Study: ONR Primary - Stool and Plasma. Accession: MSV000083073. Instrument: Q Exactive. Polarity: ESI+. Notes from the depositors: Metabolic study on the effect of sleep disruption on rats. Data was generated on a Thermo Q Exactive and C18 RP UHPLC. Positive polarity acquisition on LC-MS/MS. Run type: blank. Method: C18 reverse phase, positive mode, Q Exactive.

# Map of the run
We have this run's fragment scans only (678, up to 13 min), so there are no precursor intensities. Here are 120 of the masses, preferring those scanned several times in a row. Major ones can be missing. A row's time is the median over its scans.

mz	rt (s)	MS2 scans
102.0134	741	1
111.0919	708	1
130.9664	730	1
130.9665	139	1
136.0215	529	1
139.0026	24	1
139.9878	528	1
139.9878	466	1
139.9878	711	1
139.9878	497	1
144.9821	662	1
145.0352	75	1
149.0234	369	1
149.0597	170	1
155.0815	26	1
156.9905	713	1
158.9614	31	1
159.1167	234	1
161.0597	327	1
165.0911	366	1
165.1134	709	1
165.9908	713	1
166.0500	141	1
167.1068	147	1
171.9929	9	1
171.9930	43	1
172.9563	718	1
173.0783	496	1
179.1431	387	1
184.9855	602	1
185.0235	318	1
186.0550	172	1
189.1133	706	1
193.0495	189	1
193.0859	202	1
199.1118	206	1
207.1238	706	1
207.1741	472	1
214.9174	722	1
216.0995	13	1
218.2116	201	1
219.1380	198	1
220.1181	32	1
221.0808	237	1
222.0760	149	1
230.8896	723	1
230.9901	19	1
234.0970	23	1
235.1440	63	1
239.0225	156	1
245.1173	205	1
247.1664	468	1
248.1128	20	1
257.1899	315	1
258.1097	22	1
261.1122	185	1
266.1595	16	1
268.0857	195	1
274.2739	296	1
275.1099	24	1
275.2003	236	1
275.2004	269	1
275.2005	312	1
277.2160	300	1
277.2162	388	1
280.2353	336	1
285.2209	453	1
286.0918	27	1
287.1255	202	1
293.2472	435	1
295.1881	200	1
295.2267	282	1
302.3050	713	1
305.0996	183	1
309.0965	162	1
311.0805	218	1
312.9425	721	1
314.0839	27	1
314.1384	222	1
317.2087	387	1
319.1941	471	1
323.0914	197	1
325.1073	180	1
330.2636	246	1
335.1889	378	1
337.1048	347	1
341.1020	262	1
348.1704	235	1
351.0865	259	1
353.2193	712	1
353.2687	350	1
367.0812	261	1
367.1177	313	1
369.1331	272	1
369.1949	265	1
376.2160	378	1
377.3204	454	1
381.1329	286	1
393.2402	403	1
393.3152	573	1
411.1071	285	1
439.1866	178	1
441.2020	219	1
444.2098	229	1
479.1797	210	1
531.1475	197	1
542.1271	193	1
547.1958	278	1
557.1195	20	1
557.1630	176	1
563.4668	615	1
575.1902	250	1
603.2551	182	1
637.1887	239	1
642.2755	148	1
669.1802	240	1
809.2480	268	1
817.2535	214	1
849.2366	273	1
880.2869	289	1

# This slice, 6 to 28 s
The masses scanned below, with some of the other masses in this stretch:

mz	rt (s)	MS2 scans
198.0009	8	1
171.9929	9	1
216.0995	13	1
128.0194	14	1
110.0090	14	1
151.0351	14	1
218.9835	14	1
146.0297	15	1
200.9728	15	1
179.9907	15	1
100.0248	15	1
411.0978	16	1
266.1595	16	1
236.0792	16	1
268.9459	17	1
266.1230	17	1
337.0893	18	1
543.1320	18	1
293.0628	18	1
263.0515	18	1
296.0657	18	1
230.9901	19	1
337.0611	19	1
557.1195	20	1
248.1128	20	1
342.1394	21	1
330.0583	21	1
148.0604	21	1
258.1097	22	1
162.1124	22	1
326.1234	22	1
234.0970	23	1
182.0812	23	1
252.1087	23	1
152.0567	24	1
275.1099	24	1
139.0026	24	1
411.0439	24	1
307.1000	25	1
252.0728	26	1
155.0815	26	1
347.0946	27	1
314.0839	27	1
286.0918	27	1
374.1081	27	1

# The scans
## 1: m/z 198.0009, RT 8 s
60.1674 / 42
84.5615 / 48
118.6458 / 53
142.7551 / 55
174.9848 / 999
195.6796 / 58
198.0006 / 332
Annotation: Likely inorganic or metal-containing ion. This scan alone may not settle the call. (p = 0.78)

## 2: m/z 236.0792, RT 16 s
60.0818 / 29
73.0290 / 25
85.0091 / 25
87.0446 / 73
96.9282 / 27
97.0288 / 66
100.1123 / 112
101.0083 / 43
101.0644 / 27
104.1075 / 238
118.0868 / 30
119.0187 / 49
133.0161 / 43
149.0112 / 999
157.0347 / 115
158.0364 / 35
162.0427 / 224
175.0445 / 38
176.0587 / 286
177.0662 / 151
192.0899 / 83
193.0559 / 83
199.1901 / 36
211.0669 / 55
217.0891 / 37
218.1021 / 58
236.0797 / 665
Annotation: Losses from the precursor: C2H4O2 to 176.0587. By mass alone: 104.1075 C5H14NO+, 100.1123 C6H14N+, 97.0288 C5H5O2+, 87.0446 C4H7O2+. Often a marker: 104.1075 (choline); isomers are possible.

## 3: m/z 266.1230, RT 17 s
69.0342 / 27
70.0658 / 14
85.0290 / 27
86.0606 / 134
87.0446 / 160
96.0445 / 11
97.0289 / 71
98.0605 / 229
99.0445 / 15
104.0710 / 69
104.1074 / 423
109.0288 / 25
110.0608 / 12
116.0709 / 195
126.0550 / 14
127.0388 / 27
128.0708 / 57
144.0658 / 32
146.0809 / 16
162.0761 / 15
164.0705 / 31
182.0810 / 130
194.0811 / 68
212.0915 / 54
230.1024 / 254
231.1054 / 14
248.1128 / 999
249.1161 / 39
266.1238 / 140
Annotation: C10H20NO7+; most likely C10H19NO7 as [M+H]+. No structure assigned. (p = 0.99).
Peak assignments:
86.0606 C4H8NO+
87.0446 C4H7O2+
97.0289 C5H5O2+
98.0605 C5H8NO+
104.0710 C4H10NO2+
104.1074 C5H14NO+
116.0709 C5H10NO2+
128.0708 C6H10NO2+
182.0810 C9H12NO3+
194.0811 C10H12NO3+
212.0915 C10H14NO4+ (3 H2O lost)
230.1024 C10H16NO5+ (2 H2O lost)
248.1128 C10H18NO6+ (H2O lost)
266.1238 C10H20NO7+ precursor
Possible structures for C10H19NO7 [M+H]+ (probability):
1-[(3-carboxypropyl)amino]-1-deoxy-fructofuranose, O=C(O)CCCNCC1(O)OC(CO)C(O)C1O, p=0.30
O=C(O)CCCNCC1(O)OCC(O)C(O)C1O, p=0.09
O=C(O)CCCNC1C(O)OC(CO)C(O)C1O, p=0.06
O=C(O)CCCNCC(=O)C(O)C(O)C(O)CO, p=0.04
O=C(O)CCCNCC1OC(O)(CO)C(O)C1O, p=0.03
not listed, p=0.48

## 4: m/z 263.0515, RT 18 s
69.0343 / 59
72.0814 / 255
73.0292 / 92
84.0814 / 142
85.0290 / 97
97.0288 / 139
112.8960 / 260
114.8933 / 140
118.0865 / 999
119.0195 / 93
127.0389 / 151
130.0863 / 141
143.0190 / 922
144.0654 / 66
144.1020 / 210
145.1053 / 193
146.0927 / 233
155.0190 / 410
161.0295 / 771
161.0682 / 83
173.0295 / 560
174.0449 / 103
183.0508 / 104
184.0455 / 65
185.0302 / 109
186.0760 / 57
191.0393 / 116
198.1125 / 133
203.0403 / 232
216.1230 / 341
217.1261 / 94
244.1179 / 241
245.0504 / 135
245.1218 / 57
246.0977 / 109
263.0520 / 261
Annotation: By mass alone: 127.0389 C6H7O3+, 97.0288 C5H5O2+.

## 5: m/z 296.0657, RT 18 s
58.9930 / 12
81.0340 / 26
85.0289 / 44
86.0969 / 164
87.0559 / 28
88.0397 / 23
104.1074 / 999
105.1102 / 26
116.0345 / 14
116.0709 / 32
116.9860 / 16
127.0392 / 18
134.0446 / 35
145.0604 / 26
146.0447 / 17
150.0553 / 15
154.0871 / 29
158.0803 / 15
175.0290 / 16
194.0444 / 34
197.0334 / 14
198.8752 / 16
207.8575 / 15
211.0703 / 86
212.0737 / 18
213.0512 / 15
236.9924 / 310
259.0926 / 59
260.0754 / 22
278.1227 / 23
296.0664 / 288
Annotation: Glycero-3-phosphocholine, C[N+](C)(C)CCOP(=O)([O-])OCC(O)CO; C8H20NO6P, [M+K]+. No standard was run. (p = 0.92). Likely class: Glycerophospholipids.
Peak assignments:
85.0289 C4H5O2+
86.0969 C5H12N+
104.1074 C5H14NO+ choline
236.9924 C5H11KO6P+ (piece *CCOP(=O)([O-])OCC(O)CO)
296.0664 C8H20KNO6P+ precursor
Possible structures for C8H20NO6P [M+K]+ (probability):
Glycero-3-phosphocholine, C[N+](C)(C)CCOP(=O)([O-])OCC(O)CO, p=0.92
not listed, p=0.08

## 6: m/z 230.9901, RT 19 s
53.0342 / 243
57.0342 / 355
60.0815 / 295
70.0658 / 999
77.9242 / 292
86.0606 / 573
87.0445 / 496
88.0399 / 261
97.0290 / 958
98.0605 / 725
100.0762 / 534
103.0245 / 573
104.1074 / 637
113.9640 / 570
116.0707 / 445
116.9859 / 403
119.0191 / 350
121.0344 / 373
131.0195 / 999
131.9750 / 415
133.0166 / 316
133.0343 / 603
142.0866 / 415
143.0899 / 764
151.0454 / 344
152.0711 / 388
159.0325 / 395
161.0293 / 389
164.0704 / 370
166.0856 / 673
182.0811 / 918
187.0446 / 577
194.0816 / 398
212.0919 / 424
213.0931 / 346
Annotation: No confident match or formula.

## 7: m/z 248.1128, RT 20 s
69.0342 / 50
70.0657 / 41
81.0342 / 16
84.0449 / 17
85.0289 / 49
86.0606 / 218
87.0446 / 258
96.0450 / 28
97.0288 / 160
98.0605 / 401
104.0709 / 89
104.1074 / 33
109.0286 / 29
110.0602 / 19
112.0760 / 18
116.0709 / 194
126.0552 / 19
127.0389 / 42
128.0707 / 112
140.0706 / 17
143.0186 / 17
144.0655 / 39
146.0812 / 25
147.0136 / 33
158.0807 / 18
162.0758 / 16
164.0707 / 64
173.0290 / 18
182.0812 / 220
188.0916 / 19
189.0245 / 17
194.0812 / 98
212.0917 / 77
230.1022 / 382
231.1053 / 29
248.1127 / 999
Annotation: Comes out with scan 3, and the two masses fit one molecule, C10H19NO7, as [M+H]+ there and [M+H-H2O]+ here. So this ion is probably C10H18NO6+.
Peak assignments:
69.0342 C4H5O+
70.0657 C4H8N+
81.0342 C5H5O+
84.0449 C4H6NO+
85.0289 C4H5O2+
86.0606 C4H8NO+
87.0446 C4H7O2+
96.0450 C5H6NO+
97.0288 C5H5O2+
98.0605 C5H8NO+
104.0709 C4H10NO2+
104.1074 C5H14NO+
109.0286 C6H5O2+
110.0602 C6H8NO+
112.0760 C6H10NO+
116.0709 C5H10NO2+
126.0552 C6H8NO2+
127.0389 C6H7O3+
128.0707 C6H10NO2+
140.0706 C7H10NO2+
144.0655 C6H10NO3+
146.0812 C6H12NO3+
158.0807 C7H12NO3+ (C3H6O3 lost)
162.0758 C6H12NO4+ (C4H6O2 lost)
164.0707 C9H10NO2+
182.0812 C9H12NO3+
188.0916 C8H14NO4+ (C2H4O2 lost)
194.0812 C10H12NO3+ (3 H2O lost)
212.0917 C10H14NO4+ (2 H2O lost)
230.1022 C10H16NO5+ (H2O lost)
248.1127 C10H18NO6+ precursor

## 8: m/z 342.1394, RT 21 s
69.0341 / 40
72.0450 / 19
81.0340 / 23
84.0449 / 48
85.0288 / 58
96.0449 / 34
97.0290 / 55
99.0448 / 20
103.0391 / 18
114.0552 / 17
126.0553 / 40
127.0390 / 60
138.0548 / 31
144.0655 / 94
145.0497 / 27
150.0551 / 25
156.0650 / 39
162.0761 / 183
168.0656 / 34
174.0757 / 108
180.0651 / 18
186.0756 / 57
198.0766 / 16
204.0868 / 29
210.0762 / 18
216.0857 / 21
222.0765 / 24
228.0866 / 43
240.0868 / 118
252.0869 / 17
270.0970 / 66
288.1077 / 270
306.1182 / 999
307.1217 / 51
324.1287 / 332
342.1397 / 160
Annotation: C12H24NO10+; most likely C12H23NO10 as [M+H]+. No structure assigned. (p = 0.99).
Peak assignments:
69.0341 C4H5O+
84.0449 C4H6NO+
85.0288 C4H5O2+
97.0290 C5H5O2+
126.0553 C6H8NO2+
127.0390 C6H7O3+
144.0655 C6H10NO3+
162.0761 C6H12NO4+
174.0757 C7H12NO4+
186.0756 C8H12NO4+
228.0866 C10H14NO5+
240.0868 C11H14NO5+
270.0970 C12H16NO6+
288.1077 C12H18NO7+ (3 H2O lost)
306.1182 C12H20NO8+ (2 H2O lost)
324.1287 C12H22NO9+ (H2O lost)
342.1397 C12H24NO10+ precursor

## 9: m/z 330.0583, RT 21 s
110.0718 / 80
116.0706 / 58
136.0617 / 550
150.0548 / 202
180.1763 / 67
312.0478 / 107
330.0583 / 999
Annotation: Best ion formula, uncertain: C11H17KNO8+. This ion alone may not settle the call.

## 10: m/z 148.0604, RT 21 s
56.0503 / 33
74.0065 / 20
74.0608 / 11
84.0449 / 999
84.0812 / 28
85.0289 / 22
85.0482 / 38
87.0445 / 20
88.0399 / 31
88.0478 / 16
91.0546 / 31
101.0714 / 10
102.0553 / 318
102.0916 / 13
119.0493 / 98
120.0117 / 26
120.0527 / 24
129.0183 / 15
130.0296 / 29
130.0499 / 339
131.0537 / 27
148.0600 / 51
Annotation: [M+H]+, C5H9NO4, NC(CCC(=O)O)C(=O)O, glutamic acid [level 2].
Peak assignments:
56.0503 C3H6N+ (C2H4O4 lost)
84.0449 C4H6NO+ (CH2O2 + H2O lost)
85.0289 C4H5O2+ (CH5NO2 lost)
102.0553 C4H8NO2+ (CH2O2 lost)
130.0499 C5H8NO3+ (H2O lost)
148.0600 C5H10NO4+ precursor

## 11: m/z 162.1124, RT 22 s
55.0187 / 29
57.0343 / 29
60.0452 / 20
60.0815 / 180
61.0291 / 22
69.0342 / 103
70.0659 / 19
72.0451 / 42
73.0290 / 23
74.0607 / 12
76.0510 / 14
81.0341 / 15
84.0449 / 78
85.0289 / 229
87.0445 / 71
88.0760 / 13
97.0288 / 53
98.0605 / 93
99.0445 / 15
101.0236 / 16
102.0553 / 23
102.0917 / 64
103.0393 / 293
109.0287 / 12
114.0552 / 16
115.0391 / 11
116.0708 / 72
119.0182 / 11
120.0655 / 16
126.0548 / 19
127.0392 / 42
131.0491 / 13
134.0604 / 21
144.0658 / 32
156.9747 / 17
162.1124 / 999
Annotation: The ion is C7H16NO3+. (p = 1.00).
Peak assignments:
55.0187 C3H3O+
57.0343 C3H5O+
60.0452 C2H6NO+
60.0815 C3H10N+
61.0291 C2H5O2+
69.0342 C4H5O+
70.0659 C4H8N+ (C3H8O3 lost)
72.0451 C3H6NO+ (C4H10O2 lost)
73.0290 C3H5O2+ (C4H11NO lost)
81.0341 C5H5O+
84.0449 C4H6NO+
85.0289 C4H5O2+
87.0445 C4H7O2+ (C3H9NO lost)
88.0760 C4H10NO+ (C3H6O2 lost)
98.0605 C5H8NO+
99.0445 C5H7O2+
102.0553 C4H8NO2+ (C3H8O lost)
102.0917 C5H12NO+ (C2H4O2 lost)
103.0393 C4H7O3+ (C3H9N lost)
114.0552 C5H8NO2+
116.0708 C5H10NO2+ (C2H6O lost)
120.0655 C4H10NO3+ (C3H6 lost)
162.1124 C7H16NO3+ precursor

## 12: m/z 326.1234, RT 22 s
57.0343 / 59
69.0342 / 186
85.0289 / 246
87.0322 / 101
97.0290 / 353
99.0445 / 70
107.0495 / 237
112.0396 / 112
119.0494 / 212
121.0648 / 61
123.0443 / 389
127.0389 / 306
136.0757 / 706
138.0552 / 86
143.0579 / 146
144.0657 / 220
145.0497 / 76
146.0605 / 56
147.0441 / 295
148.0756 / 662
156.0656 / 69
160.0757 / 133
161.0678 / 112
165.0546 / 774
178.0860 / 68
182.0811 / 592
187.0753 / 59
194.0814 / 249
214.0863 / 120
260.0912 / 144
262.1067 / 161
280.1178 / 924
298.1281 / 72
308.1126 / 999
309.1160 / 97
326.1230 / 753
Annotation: [M+H-H2O]+ of C15H21NO8; probably N-Fructosyl tyrosine, O=C(O)C(Cc1ccc(O)cc1)NCC1(O)OC(CO)C(O)C1O or a near isomer. (p = 0.72).
Peak assignments:
57.0343 C3H5O+
69.0342 C4H5O+
85.0289 C4H5O2+
97.0290 C5H5O2+
99.0445 C5H7O2+
107.0495 C7H7O+
112.0396 C5H6NO2+
119.0494 C8H7O+
121.0648 C8H9O+
123.0443 C7H7O2+
127.0389 C6H7O3+
136.0757 C8H10NO+
138.0552 C7H8NO2+
144.0657 C6H10NO3+
145.0497 C6H9O4+
146.0605 C9H8NO+
147.0441 C9H7O2+
148.0756 C9H10NO+
156.0656 C7H10NO3+
160.0757 C10H10NO+
165.0546 C9H9O3+
178.0860 C10H12NO2+
182.0811 C9H12NO3+
187.0753 C12H11O2+
194.0814 C10H12NO3+
214.0863 C13H12NO2+
260.0912 C14H14NO4+
280.1178 C14H18NO5+ (CH2O2 lost)
298.1281 C14H20NO6+ (CO lost)
308.1126 C15H18NO6+ (H2O lost)
326.1230 C15H20NO7+ precursor
Possible structures for C15H21NO8 [M+H-H2O]+ (probability):
N-Fructosyl tyrosine, O=C(O)C(Cc1ccc(O)cc1)NCC1(O)OC(CO)C(O)C1O, p=0.25
N-(1-deoxy-fructopyranos-1-yl)-tyrosine betaine, O=C(O)C(Cc1ccc(O)cc1)NCC1(O)OCC(O)C(O)C1O, p=0.12
O=C(O)C(Cc1ccc(O)cc1)NCC(=O)C(O)C(O)C(O)CO, p=0.08
O=C(O)C(Cc1ccc(O)cc1)NC1(CO)OC(CO)C(O)C1O, p=0.07
not listed, p=0.48

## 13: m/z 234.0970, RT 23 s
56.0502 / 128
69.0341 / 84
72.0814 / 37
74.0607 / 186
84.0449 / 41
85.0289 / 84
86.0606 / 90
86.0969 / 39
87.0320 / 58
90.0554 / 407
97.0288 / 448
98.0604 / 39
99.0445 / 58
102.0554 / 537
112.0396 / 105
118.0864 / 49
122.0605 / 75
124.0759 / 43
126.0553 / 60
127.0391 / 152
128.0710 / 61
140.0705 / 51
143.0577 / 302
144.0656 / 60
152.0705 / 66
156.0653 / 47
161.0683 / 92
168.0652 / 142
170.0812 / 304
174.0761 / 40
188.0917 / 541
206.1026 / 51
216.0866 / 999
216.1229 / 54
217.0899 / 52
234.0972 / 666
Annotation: The ion is C9H16NO6+. (p = 1.00).
Peak assignments:
56.0502 C3H6N+
69.0341 C4H5O+
74.0607 C3H8NO+
84.0449 C4H6NO+
85.0289 C4H5O2+
86.0606 C4H8NO+
90.0554 C3H8NO2+
97.0288 C5H5O2+
99.0445 C5H7O2+
102.0554 C4H8NO2+
112.0396 C5H6NO2+
118.0864 C5H12NO2+
122.0605 C7H8NO+
124.0759 C7H10NO+
126.0553 C6H8NO2+
127.0391 C6H7O3+
128.0710 C6H10NO2+
140.0705 C7H10NO2+ (C2H6O4 lost)
144.0656 C6H10NO3+ (C3H6O3 lost)
152.0705 C8H10NO2+
156.0653 C7H10NO3+ (C2H6O3 lost)
168.0652 C8H10NO3+
170.0812 C8H12NO3+ (CH2O2 + H2O lost)
174.0761 C7H12NO4+ (C2H4O2 lost)
188.0917 C8H14NO4+ (CH2O2 lost)
206.1026 C8H16NO5+ (CO lost)
216.0866 C9H14NO5+ (H2O lost)
234.0972 C9H16NO6+ precursor

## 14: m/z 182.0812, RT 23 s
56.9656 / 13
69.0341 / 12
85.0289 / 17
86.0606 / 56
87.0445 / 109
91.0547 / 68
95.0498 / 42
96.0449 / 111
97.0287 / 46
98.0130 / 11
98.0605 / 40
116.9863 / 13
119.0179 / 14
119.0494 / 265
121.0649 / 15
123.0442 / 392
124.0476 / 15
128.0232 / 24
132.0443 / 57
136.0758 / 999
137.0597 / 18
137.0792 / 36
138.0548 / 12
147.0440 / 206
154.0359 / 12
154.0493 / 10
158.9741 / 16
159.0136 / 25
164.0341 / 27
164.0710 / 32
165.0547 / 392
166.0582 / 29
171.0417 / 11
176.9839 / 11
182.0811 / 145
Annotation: [M+H]+, C9H11NO3, NC(Cc1ccc(O)cc1)C(=O)O, Tyrosine [level 2].
Peak assignments:
91.0547 C7H7+ (C2H5NO3 lost)
95.0498 C6H7O+ (C3H5NO2 lost)
119.0494 C8H7O+ (CH5NO2 lost)
121.0649 C8H9O+ (CH3NO2 lost)
123.0442 C7H7O2+ (C2H5NO lost)
136.0758 C8H10NO+ (CH2O2 lost)
137.0597 C8H9O2+ (CH3NO lost)
147.0440 C9H7O2+ (H2O + NH3 lost)
165.0547 C9H9O3+ (NH3 lost)
182.0811 C9H12NO3+ precursor

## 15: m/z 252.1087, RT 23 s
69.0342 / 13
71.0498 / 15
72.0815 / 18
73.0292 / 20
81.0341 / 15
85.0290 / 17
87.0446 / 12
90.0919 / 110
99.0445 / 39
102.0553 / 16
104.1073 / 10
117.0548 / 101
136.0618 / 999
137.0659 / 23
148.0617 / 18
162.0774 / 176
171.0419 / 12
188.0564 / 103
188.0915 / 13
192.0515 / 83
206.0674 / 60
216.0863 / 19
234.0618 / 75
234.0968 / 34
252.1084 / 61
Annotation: C10H13N5O3, [M+H]+: Deoxyadenosine or an isomer (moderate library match). Nc1ncnc2c1ncn2C1CC(O)C(CO)O1 Alternative with the same formula: cordycepin (Nc1ncnc2c1ncn2C1OC(CO)CC1O).
Peak assignments:
69.0342 C4H5O+
71.0498 C4H7O+
73.0292 C3H5O2+
81.0341 C5H5O+
99.0445 C5H7O2+
117.0548 C5H9O3+
136.0618 C5H6N5+
252.1084 C10H14N5O3+ precursor

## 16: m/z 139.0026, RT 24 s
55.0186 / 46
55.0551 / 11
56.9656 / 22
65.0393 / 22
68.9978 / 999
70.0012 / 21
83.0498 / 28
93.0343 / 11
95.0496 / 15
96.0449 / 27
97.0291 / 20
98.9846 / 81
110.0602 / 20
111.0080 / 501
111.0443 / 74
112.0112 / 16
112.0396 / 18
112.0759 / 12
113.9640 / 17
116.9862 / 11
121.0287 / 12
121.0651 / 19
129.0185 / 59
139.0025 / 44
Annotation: The ion is C6H3O4+. (p = 0.99).
Peak assignments:
55.0186 C3H3O+ (C3O3 lost)
68.9978 C3HO2+ (C3H2O2 lost)
111.0080 C5H3O3+ (CO lost)
139.0025 C6H3O4+ precursor
Possible structures for C6H4O5 [M+H-H2O]+ (probability):
4-hydroxy-6-oxopyran-3-carboxylic acid, O=C(O)c1coc(=O)cc1O, p=0.14
2-hydroxy-6-oxopyran-4-carboxylic acid, O=C(O)c1cc(O)oc(=O)c1, p=0.09
4-hydroxy-6-oxopyran-2-carboxylic acid, O=C(O)c1cc(O)cc(=O)o1, p=0.08
not listed, p=0.69

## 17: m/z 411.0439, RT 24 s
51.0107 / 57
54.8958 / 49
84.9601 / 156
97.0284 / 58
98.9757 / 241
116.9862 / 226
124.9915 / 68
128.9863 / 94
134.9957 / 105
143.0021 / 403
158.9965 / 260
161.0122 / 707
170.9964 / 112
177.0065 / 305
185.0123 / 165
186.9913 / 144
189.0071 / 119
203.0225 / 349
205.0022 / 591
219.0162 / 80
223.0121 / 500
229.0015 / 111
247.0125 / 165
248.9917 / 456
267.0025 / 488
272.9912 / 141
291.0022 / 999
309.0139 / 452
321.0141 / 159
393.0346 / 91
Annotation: Losses from the precursor: C6H10O5 to 248.9917. By mass alone: 97.0284 C5H5O2+.

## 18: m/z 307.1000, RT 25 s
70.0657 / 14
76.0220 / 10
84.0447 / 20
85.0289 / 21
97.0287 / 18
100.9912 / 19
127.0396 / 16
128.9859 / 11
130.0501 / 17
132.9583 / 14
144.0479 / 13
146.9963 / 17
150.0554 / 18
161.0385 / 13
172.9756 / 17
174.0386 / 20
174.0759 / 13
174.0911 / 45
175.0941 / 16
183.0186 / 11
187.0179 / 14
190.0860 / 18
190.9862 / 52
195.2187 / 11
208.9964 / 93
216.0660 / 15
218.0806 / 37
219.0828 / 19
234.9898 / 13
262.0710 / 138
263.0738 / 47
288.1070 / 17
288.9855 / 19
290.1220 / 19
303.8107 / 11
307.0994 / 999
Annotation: By mass alone: 130.0501 C5H8NO3+, 127.0396 C6H7O3+, 97.0287 C5H5O2+, 85.0289 C4H5O2+, 84.0447 C4H6NO+, 70.0657 C4H8N+.

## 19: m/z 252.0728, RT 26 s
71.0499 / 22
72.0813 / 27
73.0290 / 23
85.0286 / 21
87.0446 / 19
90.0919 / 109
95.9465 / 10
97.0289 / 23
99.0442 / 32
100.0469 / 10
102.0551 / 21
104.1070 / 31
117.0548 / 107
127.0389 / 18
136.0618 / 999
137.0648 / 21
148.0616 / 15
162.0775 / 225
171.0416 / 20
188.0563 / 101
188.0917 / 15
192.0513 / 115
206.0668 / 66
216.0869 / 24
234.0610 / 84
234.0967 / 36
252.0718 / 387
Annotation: C9H10N5O4+; most likely C9H9N5O4 as [M+H]+. No structure assigned. (p = 0.96).
Peak assignments:
136.0618 C5H6N5+
162.0775 C7H8N5+ (C2H2O4 lost)
188.0563 C8H6N5O+ (CH2O2 + H2O lost)
192.0513 C7H6N5O2+ (C2H4O2 lost)
206.0668 C8H8N5O2+ (CH2O2 lost)
252.0718 C9H10N5O4+ precursor
Possible structures for C9H9N5O4 [M+H]+ (probability):
2-(6-aminopurin-9-yl)butanedioic acid, Nc1ncnc2c1ncn2C(CC(=O)O)C(=O)O, p=0.43
2-(9H-purin-6-ylamino)butanedioic acid, O=C(O)CC(Nc1ncnc2[nH]cnc12)C(=O)O, p=0.33
not listed, p=0.24

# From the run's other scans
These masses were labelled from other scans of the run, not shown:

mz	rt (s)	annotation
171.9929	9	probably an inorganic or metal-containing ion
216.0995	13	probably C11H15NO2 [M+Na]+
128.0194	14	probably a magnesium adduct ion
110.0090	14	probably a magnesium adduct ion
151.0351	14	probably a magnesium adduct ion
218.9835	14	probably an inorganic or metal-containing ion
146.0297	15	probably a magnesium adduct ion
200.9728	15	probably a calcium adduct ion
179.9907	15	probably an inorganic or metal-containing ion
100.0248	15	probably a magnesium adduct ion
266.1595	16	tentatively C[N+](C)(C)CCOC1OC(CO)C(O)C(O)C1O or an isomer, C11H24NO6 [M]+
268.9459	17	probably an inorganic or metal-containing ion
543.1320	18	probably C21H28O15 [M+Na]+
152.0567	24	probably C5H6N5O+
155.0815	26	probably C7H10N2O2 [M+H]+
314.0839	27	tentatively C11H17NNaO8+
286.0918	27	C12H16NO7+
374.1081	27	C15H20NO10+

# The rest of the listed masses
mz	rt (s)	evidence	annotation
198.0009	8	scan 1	probably an inorganic or metal-containing ion
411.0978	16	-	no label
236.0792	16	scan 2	no label
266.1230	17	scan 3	probably C10H19NO7 [M+H]+
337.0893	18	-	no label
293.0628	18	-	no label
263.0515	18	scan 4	no label
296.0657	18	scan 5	Glycero-3-phosphocholine, C8H20NO6P [M+K]+
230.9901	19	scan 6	no label
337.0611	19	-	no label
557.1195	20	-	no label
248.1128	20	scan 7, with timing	probably [M+H-H2O]+ of the molecule that gives 266.1230 (C10H19NO7)
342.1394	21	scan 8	probably C12H23NO10 [M+H]+
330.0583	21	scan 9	tentatively C11H17KNO8+
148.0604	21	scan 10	putatively glutamic acid, C5H9NO4 [M+H]+
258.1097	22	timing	probably [M+H]+ of the molecule that gives 296.0657 (Glycero-3-phosphocholine)
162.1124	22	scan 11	C7H16NO3+
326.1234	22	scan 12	likely N-Fructosyl tyrosine or an isomer, C15H21NO8 [M+H-H2O]+
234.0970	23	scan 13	C9H16NO6+
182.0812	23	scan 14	putatively Tyrosine, C9H11NO3 [M+H]+
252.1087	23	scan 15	tentatively Deoxyadenosine or an isomer, C10H13N5O3 [M+H]+
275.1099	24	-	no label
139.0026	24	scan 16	C6H3O4+
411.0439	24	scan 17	no label
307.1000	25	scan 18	no label
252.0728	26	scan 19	probably C9H9N5O4 [M+H]+
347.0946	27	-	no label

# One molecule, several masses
- At 17 s, 2 masses probably come from one molecule, C10H19NO7: 266.1230 [M+H]+ and 248.1128 [M+H-H2O]+.
- At 18 s, 2 masses probably come from one molecule, Glycero-3-phosphocholine (C8H20NO6P): 296.0657 [M+K]+ and 258.1097 [M+H]+.